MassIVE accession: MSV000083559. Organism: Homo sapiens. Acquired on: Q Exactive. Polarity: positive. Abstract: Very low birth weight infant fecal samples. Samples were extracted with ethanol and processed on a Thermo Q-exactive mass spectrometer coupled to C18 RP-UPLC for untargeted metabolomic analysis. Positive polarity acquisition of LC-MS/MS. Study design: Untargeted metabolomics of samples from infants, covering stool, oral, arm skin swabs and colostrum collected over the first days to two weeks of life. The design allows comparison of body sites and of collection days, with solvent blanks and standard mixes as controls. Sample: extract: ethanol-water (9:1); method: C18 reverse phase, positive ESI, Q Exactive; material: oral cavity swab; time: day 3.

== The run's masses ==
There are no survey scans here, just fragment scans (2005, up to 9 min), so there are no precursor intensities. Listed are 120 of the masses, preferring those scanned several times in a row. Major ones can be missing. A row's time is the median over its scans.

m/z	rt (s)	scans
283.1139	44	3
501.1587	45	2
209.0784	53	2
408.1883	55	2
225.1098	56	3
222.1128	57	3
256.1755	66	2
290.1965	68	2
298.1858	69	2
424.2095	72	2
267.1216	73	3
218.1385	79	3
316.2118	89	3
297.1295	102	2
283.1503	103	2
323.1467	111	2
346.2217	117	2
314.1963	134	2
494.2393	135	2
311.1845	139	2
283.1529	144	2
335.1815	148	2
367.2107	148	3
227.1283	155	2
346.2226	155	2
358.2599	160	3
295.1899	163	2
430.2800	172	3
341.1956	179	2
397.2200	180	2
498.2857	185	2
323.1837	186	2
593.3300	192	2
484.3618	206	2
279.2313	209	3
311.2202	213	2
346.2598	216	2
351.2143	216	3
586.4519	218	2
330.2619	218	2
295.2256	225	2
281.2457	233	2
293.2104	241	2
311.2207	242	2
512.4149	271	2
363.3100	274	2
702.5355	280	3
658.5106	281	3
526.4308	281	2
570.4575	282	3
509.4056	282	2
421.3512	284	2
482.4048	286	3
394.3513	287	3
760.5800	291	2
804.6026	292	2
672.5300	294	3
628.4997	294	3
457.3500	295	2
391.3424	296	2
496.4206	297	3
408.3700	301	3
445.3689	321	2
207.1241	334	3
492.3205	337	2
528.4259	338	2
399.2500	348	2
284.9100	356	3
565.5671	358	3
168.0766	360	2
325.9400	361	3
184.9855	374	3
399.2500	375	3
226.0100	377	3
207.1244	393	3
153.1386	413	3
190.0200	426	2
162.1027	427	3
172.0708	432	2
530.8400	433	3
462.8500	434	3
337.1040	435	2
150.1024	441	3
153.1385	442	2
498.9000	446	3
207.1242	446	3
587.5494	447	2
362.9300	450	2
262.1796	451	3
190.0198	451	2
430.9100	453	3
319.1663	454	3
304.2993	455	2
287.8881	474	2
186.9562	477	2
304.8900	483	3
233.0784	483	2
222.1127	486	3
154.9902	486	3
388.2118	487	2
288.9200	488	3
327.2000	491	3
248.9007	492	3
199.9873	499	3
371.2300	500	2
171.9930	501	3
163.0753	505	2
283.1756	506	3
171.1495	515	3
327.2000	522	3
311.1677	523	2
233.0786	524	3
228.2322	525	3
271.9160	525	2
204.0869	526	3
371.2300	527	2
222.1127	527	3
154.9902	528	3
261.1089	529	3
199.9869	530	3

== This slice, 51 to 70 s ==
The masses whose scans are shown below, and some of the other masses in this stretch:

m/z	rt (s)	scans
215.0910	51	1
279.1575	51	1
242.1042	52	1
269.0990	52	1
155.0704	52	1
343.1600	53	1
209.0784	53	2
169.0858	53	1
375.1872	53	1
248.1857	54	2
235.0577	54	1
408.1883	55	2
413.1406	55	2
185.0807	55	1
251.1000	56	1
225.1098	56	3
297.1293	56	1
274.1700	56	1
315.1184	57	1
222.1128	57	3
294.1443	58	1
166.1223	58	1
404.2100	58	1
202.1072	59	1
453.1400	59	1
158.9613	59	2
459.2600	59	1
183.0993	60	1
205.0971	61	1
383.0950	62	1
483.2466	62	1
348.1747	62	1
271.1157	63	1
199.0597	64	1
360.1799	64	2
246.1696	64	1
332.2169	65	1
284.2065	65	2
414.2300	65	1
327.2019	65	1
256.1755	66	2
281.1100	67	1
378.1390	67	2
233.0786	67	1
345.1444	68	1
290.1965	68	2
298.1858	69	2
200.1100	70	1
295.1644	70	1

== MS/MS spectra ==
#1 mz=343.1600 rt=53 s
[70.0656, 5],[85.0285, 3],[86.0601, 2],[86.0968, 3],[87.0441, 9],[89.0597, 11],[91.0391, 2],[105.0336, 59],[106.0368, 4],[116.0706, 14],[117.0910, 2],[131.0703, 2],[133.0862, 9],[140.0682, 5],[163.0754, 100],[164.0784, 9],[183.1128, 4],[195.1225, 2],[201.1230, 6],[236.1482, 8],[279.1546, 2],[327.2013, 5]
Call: Low-mass fragments fit 133.0862 C6H13O3+, 116.0706 C5H10NO2+, 89.0597 C4H9O2+, 87.0441 C4H7O2+. Formula: undetermined. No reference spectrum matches.

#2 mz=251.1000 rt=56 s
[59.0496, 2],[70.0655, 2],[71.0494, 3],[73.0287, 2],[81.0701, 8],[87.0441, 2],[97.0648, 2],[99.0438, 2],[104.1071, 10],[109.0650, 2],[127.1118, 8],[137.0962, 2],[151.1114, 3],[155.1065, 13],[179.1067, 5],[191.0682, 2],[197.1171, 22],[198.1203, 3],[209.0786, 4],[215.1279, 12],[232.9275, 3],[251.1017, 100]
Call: Best ion formula, uncertain: C10H16N2NaO4+. Another ion of the same compound would help confirm this.

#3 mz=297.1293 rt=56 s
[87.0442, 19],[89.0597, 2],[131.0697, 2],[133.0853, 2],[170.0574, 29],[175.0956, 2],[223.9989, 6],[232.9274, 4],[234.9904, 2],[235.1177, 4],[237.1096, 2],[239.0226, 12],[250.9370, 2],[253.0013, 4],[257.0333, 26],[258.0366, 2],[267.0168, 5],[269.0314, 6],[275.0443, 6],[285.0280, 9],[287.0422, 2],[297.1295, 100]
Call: Low-mass fragments fit 89.0597 C4H9O2+, 87.0442 C4H7O2+. Formula: undetermined. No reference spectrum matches.

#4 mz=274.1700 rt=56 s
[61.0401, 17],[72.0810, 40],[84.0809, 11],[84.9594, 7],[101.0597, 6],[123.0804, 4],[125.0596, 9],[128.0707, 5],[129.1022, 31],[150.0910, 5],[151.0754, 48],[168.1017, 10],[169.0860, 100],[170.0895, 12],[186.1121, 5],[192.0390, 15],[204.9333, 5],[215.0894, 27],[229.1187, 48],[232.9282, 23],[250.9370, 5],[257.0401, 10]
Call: Low-mass fragments fit 84.0809 C5H10N+, 72.0810 C4H10N+. Formula: undetermined. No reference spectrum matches.

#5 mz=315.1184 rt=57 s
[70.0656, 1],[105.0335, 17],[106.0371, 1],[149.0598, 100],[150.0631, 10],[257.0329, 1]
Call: Ranked ion formulas (unconfirmed): C13H19N2O7+, score 0.56. Top candidate: [M+H]+ of C13H18N2O7. Under C13H19N2O7+: fragments: 149.0598 C9H9O2+, 105.0335 C7H5O+. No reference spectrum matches.

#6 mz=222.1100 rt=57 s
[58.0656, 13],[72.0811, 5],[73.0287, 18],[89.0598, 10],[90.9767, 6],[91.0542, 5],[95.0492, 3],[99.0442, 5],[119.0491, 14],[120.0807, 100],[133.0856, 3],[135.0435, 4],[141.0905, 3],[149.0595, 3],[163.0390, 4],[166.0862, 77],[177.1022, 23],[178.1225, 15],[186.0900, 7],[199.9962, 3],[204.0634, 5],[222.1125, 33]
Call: Tentatively 3-phenyl-2-(propanoylamino)propanoic acid, CCC(=O)NC(Cc1ccccc1)C(=O)O or a related isomer (C12H15NO3, [M+H]+). (p = 0.58). Likely class: Carboxylic acids and derivatives.
Annotated peaks: 58.0656 C3H8N+; 72.0811 C4H10N+; 73.0287 C3H5O2+; 91.0542 C7H7+; 99.0442 C5H7O2+; 119.0491 C8H7O+; 120.0807 C8H10N+; 166.0862 C9H12NO2+ (C3H4O lost); 178.1225 C11H16NO+ (CO2 lost); 222.1125 precursor

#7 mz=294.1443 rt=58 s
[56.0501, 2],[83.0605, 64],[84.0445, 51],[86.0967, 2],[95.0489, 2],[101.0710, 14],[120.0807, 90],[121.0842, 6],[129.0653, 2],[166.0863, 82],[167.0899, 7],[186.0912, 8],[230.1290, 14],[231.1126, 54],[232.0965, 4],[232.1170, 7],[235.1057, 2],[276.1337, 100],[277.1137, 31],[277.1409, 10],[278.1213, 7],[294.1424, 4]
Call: Tentatively Gln-Phe, NC(=O)CCC(N)C(=O)NC(Cc1ccccc1)C(=O)O or a related isomer (C14H19N3O4, [M+H]+). (p = 0.69). Likely class: Carboxylic acids and derivatives.
Annotated peaks: 83.0605 C4H7N2+; 84.0445 C4H6NO+; 101.0710 C4H9N2O+; 120.0807 C8H10N+; 166.0863 C9H12NO2+; 186.0912 C12H12NO+; 230.1290 C13H16N3O+ (CH2O2 + H2O lost); 231.1126 C13H15N2O2+ (CH5NO2 lost); 276.1337 C14H18N3O3+ (H2O lost); 294.1424 precursor

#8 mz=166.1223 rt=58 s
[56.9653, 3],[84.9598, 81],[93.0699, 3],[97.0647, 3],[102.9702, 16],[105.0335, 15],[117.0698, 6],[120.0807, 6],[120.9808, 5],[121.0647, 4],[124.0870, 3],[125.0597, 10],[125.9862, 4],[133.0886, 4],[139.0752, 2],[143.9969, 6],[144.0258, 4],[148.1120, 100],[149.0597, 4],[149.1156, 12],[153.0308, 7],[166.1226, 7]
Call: The ion is C10H16NO+. Much of the strong signal is not assigned to this ion.

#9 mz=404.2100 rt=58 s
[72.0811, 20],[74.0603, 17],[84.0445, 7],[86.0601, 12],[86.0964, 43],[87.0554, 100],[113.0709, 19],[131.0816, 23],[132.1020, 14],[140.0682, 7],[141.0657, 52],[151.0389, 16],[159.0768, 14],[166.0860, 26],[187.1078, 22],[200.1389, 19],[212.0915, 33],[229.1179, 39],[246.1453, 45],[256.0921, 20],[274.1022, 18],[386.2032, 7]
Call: Low-mass fragments fit 141.0657 C6H9N2O2+, 131.0816 C5H11N2O2+, 113.0709 C5H9N2O+, 87.0554 C3H7N2O+, 86.0964 C5H12N+, 86.0601 C4H8NO+, 84.0445 C4H6NO+, 74.0603 C3H8NO+, 72.0811 C4H10N+. Formula: undetermined. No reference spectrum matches.

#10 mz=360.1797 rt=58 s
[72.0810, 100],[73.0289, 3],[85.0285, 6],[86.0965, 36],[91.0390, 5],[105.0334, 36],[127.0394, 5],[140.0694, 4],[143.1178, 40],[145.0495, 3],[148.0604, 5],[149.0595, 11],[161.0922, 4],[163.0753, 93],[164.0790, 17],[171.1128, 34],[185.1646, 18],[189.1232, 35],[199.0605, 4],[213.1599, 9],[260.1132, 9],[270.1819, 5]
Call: Best ion formula, uncertain: C20H26NO5+. A better scan would help confirm this. (p = 0.86).
Annotated peaks: 72.0810 C4H10N+; 85.0285 C4H5O2+; 86.0965 C5H12N+; 91.0390 C3H7O3+; 105.0334 C7H5O+; 127.0394 C6H7O3+; 148.0604 C5H10NO4+; 149.0595 C9H9O2+; 163.0753 C10H11O2+; 199.0605 C9H11O5+

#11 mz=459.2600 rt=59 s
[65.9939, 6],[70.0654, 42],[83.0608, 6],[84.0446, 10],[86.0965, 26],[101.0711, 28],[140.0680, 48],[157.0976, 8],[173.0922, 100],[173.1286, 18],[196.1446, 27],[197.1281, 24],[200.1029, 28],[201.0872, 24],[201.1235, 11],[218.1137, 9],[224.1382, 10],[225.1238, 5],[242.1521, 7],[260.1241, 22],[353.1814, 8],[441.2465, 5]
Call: Best ion formula, uncertain: C24H35N4O5+. (p = 0.74).
Annotated peaks: 70.0654 C4H8N+; 83.0608 C4H7N2+; 84.0446 C4H6NO+; 86.0965 C5H12N+; 101.0711 C4H9N2O+; 157.0976 C7H13N2O2+; 173.0922 C7H13N2O3+; 173.1286 C8H17N2O2+; 196.1446 C10H18N3O+; 197.1281 C10H17N2O2+; 200.1029 C8H14N3O3+; 201.0872 C8H13N2O4+; 201.1235 C9H17N2O3+; 218.1137 C8H16N3O4+; 224.1382 C11H18N3O2+; 225.1238 C11H17N2O3+; 260.1241 C10H18N3O5+; 353.1814 C16H25N4O5+

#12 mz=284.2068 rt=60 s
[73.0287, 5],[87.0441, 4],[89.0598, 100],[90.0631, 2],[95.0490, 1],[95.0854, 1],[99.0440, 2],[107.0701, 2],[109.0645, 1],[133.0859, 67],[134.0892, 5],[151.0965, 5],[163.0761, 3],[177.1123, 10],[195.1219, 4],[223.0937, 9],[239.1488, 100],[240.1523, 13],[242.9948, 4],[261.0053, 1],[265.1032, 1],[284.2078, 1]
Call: Tentatively 3,6,9,12,15-Pentaoxaheptadecan-1-ol, CCOCCOCCOCCOCCOCCO (C12H26O6, [M+NH4]+). (p = 0.55). Likely class: Organooxygen compounds.
Annotated peaks: 73.0287 C3H5O2+; 89.0598 C4H9O2+; 133.0859 C6H13O3+; 151.0965 C6H15O4+; 239.1488 C10H23O6+ (C2H7N lost); 284.2078 precursor
Possible structures for C12H26O6 [M+NH4]+ (probability): 3,6,9,12,15-Pentaoxaheptadecan-1-ol, CCOCCOCCOCCOCCOCCO 0.55; none of these 0.45

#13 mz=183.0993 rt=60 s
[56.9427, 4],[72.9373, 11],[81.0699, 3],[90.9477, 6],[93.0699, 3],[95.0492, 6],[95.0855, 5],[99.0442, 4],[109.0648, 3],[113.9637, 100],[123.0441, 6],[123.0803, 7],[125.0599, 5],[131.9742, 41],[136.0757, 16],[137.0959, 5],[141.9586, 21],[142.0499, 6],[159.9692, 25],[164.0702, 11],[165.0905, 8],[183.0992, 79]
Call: The ion is C6H11N6O+. A better scan would help confirm this. Much of the strong signal is not assigned to this ion.

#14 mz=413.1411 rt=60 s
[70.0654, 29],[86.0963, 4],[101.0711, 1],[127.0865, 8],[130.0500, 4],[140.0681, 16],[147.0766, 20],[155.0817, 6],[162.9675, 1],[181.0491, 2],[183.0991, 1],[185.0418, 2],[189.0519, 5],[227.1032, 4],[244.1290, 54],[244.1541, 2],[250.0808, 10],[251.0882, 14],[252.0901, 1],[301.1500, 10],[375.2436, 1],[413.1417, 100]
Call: Mass differences fit C6H10O5 to 251.0882. Low-mass fragments fit 155.0817 C7H11N2O2+, 147.0766 C5H11N2O3+, 130.0500 C5H8NO3+, 86.0963 C5H12N+, 70.0654 C4H8N+. Ranked ion formulas (unconfirmed): C15H21N6O8+, score 0.23. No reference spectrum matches.

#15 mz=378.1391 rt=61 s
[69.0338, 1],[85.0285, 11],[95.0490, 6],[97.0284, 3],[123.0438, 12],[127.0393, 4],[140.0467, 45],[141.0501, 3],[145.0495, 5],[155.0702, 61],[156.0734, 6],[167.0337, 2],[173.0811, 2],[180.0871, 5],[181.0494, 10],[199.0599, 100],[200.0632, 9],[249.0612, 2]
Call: Glucosyringic acid, COc1cc(C(=O)O)cc(OC)c1OC1OC(CO)C(O)C(O)C1O or a close isomer (C15H20O10, [M+NH4]+). (p = 0.94). Likely class: Tannins.
Annotated peaks: 85.0285 C4H5O2+; 95.0490 C6H7O+; 123.0438 C7H7O2+; 140.0467 C7H8O3+•; 145.0495 C6H9O4+; 155.0702 C8H11O3+; 180.0871 C6H14NO5+; 181.0494 C9H9O4+; 199.0599 C9H11O5+
Possible structures for C15H20O10 [M+NH4]+ (probability): Glucosyringic acid, COc1cc(C(=O)O)cc(OC)c1OC1OC(CO)C(O)C(O)C1O 0.40; Benzoic acid + 1O, 2MeO, O-Hex, COc1cc(C(=O)OC2OC(CO)C(O)C(O)C2O)cc(OC)c1O 0.12; none of these 0.48

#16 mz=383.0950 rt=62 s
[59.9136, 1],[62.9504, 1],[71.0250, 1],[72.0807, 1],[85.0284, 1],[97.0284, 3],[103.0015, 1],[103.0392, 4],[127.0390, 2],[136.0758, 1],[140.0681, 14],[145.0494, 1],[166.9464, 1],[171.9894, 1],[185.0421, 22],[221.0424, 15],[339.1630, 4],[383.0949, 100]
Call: Comes out with scan 15, and together they fit one molecule, C15H20O10, as [M+NH4]+ there and [M+Na]+ here. The ion is then C15H20NaO10+.
Annotated peaks: 85.0284 C4H5O2+; 97.0284 C5H5O2+; 103.0392 C4H7O3+; 127.0390 C6H7O3+; 145.0494 C6H9O4+; 185.0421 C6H10NaO5+; 221.0424 C9H10NaO5+; 383.0949 precursor
Possible structures for C15H20O10 [M+Na]+ (probability): Benzoic acid + 1O, 2MeO, O-Hex, COc1cc(C(=O)OC2OC(CO)C(O)C(O)C2O)cc(OC)c1O 0.11; Glucosyringic acid, COc1cc(C(=O)O)cc(OC)c1OC1OC(CO)C(O)C(O)C1O 0.10; COc1cc(C(=O)OC2OC(CO)C(O)C(O)C2O)cc(O)c1OC 0.06; none of these 0.73

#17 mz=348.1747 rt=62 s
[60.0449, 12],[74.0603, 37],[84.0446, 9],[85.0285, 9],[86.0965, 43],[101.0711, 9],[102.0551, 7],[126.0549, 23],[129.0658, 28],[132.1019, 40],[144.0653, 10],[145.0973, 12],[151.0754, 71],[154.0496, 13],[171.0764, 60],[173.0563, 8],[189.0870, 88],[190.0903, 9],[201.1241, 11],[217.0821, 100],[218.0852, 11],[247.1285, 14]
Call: Low-mass fragments fit 171.0764 C7H11N2O3+, 145.0973 C6H13N2O2+, 144.0653 C6H10NO3+, 129.0658 C5H9N2O2+, 102.0551 C4H8NO2+, 101.0711 C4H9N2O+, 86.0965 C5H12N+, 85.0285 C4H5O2+, 84.0446 C4H6NO+, 74.0603 C3H8NO+, 60.0449 C2H6NO+. Formula: undetermined. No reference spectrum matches.

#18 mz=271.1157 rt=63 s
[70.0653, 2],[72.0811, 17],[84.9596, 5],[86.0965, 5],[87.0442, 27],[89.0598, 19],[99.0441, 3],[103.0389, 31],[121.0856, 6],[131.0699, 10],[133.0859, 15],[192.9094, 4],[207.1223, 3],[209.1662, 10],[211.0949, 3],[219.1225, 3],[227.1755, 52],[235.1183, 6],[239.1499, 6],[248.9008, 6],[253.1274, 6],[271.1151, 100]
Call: Best ion formula, uncertain: C11H20NaO6+. Another ion of the same compound would help confirm this. (p = 0.59).
Annotated peaks: 87.0442 C4H7O2+; 89.0598 C4H9O2+; 99.0441 C5H7O2+; 103.0389 C4H7O3+; 121.0856 C5H13O3+; 131.0699 C6H11O3+; 133.0859 C6H13O3+; 207.1223 C9H19O5+ (C2HNaO lost); 211.0949 C9H16NaO4+ (C2H4O2 lost); 219.1225 C10H19O5+ (CHNaO lost); 235.1183 C10H19O6+ (CHNa lost); 271.1151 precursor

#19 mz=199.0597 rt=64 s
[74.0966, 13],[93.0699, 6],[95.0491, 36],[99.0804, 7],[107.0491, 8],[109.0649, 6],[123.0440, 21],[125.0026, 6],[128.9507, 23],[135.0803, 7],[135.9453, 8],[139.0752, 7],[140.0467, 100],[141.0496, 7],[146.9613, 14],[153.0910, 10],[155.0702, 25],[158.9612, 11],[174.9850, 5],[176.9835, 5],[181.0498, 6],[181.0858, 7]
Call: Tentatively Syringic acid, COc1cc(C(=O)O)cc(OC)c1O or a related isomer (C9H10O5, [M+H]+). (p = 0.53).
Annotated peaks: 93.0699 C7H9+; 95.0491 C6H7O+; 99.0804 C6H11O+ (C3O4 lost); 107.0491 C7H7O+ (C2H4O4 lost); 109.0649 C7H9O+ (C2H2O4 lost); 123.0440 C7H7O2+ (C2H4O3 lost); 140.0467 C7H8O3+•; 155.0702 C8H11O3+ (CO2 lost); 181.0498 C9H9O4+ (H2O lost)
Possible structures for C9H10O5 [M+H]+ (probability): Syringic acid, COc1cc(C(=O)O)cc(OC)c1O 0.27; 3-Hydroxy-4,5-dimethoxybenzoic acid, COc1cc(C(=O)O)cc(O)c1OC 0.12; none of these 0.61

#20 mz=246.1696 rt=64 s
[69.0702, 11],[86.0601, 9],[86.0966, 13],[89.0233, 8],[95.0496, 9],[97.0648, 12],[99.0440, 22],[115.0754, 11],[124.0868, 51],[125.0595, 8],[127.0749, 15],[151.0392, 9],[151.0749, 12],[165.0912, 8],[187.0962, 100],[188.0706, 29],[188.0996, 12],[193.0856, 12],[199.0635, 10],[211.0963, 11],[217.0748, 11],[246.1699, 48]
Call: Ion C12H24NO4+, likely [M]+ of C12H24NO4; structure open. (p = 0.74).
Annotated peaks: 69.0702 C5H9+; 86.0601 C4H8NO+; 86.0966 C5H12N+; 89.0233 C3H5O3+; 95.0496 C6H7O+; 97.0648 C6H9O+; 99.0440 C5H7O2+; 115.0754 C6H11O2+; 125.0595 C7H9O2+; 127.0749 C7H11O2+; 151.0749 C9H11O2+; 165.0912 C10H13O2+; 187.0962 C9H15O4+ (C3H9N lost); 246.1699 precursor
Possible structures for C12H24NO4 [M]+ (probability): 2-(6-carboxyhexanoyloxy)ethyl-trimethylazanium, C[N+](C)(C)CCOC(=O)CCCCCC(=O)O (in silico) 0.12; none of these 0.88

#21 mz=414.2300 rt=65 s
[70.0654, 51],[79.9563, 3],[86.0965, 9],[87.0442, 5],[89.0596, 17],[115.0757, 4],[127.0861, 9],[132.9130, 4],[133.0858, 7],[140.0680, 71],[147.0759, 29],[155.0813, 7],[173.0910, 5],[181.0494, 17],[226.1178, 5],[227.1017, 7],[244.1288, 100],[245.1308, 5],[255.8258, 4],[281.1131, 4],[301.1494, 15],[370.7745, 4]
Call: Low-mass fragments fit 147.0759 C5H11N2O3+, 89.0596 C4H9O2+, 86.0965 C5H12N+, 70.0654 C4H8N+. Formula: undetermined. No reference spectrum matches.

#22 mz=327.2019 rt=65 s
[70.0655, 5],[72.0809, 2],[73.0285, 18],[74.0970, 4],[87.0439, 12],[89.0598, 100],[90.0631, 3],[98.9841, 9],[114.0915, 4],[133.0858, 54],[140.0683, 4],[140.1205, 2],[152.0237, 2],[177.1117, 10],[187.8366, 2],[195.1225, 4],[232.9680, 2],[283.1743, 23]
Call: Tentatively heptaethylene glycol, OCCOCCOCCOCCOCCOCCOCCO (C14H30O8, [M+H]+). (p = 0.58). Likely class: Organooxygen compounds.
Annotated peaks: 73.0285 C3H5O2+; 87.0439 C4H7O2+; 89.0598 C4H9O2+; 133.0858 C6H13O3+; 177.1117 C8H17O4+; 195.1225 C8H19O5+; 283.1743 C12H27O7+ (C2H4O lost)
Possible structures for C14H30O8 [M+H]+ (probability): heptaethylene glycol, OCCOCCOCCOCCOCCOCCOCCO 0.58; none of these 0.42

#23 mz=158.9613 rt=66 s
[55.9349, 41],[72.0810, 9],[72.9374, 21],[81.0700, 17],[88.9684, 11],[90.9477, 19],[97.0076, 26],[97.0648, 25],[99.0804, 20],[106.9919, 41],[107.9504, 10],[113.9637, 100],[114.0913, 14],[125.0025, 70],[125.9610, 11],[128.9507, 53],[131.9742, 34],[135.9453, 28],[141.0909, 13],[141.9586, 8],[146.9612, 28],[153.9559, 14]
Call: Likely inorganic or metal-containing ion. (p = 0.80)

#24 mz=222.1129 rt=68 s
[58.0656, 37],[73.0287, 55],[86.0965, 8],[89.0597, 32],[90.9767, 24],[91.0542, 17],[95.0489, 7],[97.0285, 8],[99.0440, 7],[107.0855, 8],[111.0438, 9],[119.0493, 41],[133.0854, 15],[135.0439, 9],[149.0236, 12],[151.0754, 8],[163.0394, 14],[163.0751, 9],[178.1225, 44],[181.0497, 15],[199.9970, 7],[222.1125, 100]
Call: Best ion formula, uncertain: C12H16NO3+. (p = 0.61).
Annotated peaks: 58.0656 C3H8N+; 73.0287 C3H5O2+; 86.0965 C5H12N+; 91.0542 C7H7+; 95.0489 C6H7O+; 97.0285 C5H5O2+; 99.0440 C5H7O2+; 107.0855 C8H11+; 111.0438 C6H7O2+; 119.0493 C8H7O+; 135.0439 C8H7O2+ (C4H9NO lost); 149.0236 C8H5O3+ (C4H11N lost); 151.0754 C9H11O2+ (C3H5NO lost); 163.0394 C9H7O3+ (C3H9N lost); 163.0751 C10H11O2+ (C2H5NO lost); 178.1225 C11H16NO+ (CO2 lost); 222.1125 precursor

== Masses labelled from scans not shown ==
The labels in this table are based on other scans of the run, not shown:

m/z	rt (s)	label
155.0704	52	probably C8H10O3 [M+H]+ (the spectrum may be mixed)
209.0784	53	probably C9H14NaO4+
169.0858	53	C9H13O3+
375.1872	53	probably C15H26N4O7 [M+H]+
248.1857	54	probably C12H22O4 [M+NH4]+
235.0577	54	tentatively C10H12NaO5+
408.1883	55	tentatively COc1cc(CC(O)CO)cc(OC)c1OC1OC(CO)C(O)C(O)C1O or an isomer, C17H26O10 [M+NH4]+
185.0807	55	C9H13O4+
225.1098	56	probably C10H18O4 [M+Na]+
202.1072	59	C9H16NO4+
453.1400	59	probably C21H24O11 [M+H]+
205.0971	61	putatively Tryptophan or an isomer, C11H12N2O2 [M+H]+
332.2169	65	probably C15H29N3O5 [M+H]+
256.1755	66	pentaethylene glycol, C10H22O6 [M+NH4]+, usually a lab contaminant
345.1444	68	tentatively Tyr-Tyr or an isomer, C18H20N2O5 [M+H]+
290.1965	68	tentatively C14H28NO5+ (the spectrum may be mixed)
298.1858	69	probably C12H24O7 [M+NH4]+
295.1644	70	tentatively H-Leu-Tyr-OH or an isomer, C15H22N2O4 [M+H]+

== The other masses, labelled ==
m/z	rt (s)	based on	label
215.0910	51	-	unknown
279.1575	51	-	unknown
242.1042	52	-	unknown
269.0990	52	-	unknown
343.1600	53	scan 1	unknown
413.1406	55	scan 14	unknown
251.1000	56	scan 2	tentatively C10H16N2NaO4+
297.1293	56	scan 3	unknown
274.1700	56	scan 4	unknown
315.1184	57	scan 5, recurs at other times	unknown (perhaps background, or a peak's tail)
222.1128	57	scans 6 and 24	tentatively 3-phenyl-2-(propanoylamino)propanoic acid or an isomer, C12H15NO3 [M+H]+
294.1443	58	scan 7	tentatively Gln-Phe or an isomer, C14H19N3O4 [M+H]+
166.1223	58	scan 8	probably C10H16NO+ (the spectrum may be mixed)
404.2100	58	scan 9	unknown
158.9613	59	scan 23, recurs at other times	probably an inorganic or metal-containing ion (perhaps background, or a peak's tail)
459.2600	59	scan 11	tentatively C24H35N4O5+
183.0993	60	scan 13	probably C6H11N6O+ (the spectrum may be mixed)
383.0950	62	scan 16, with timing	probably [M+Na]+ of the molecule that gives 378.1390 (Glucosyringic acid or an isomer)
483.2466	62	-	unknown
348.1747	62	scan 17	unknown
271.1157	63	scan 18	tentatively C11H20NaO6+
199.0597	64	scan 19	tentatively Syringic acid or an isomer, C9H10O5 [M+H]+
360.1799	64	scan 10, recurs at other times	tentatively C20H26NO5+ (perhaps background, or a peak's tail)
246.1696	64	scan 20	probably C12H24NO4 [M]+
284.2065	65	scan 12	tentatively 3,6,9,12,15-Pentaoxaheptadecan-1-ol, C12H26O6 [M+NH4]+, usually a lab contaminant
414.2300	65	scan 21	unknown
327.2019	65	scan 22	tentatively heptaethylene glycol, C14H30O8 [M+H]+, usually a lab contaminant
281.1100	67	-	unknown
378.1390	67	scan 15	Glucosyringic acid or an isomer, C15H20O10 [M+NH4]+
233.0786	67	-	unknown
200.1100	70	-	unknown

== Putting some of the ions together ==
- At 67 s, 2 masses probably come from one molecule, Glucosyringic acid or an isomer (C15H20O10): 378.1390 [M+NH4]+ and 383.0950 [M+Na]+.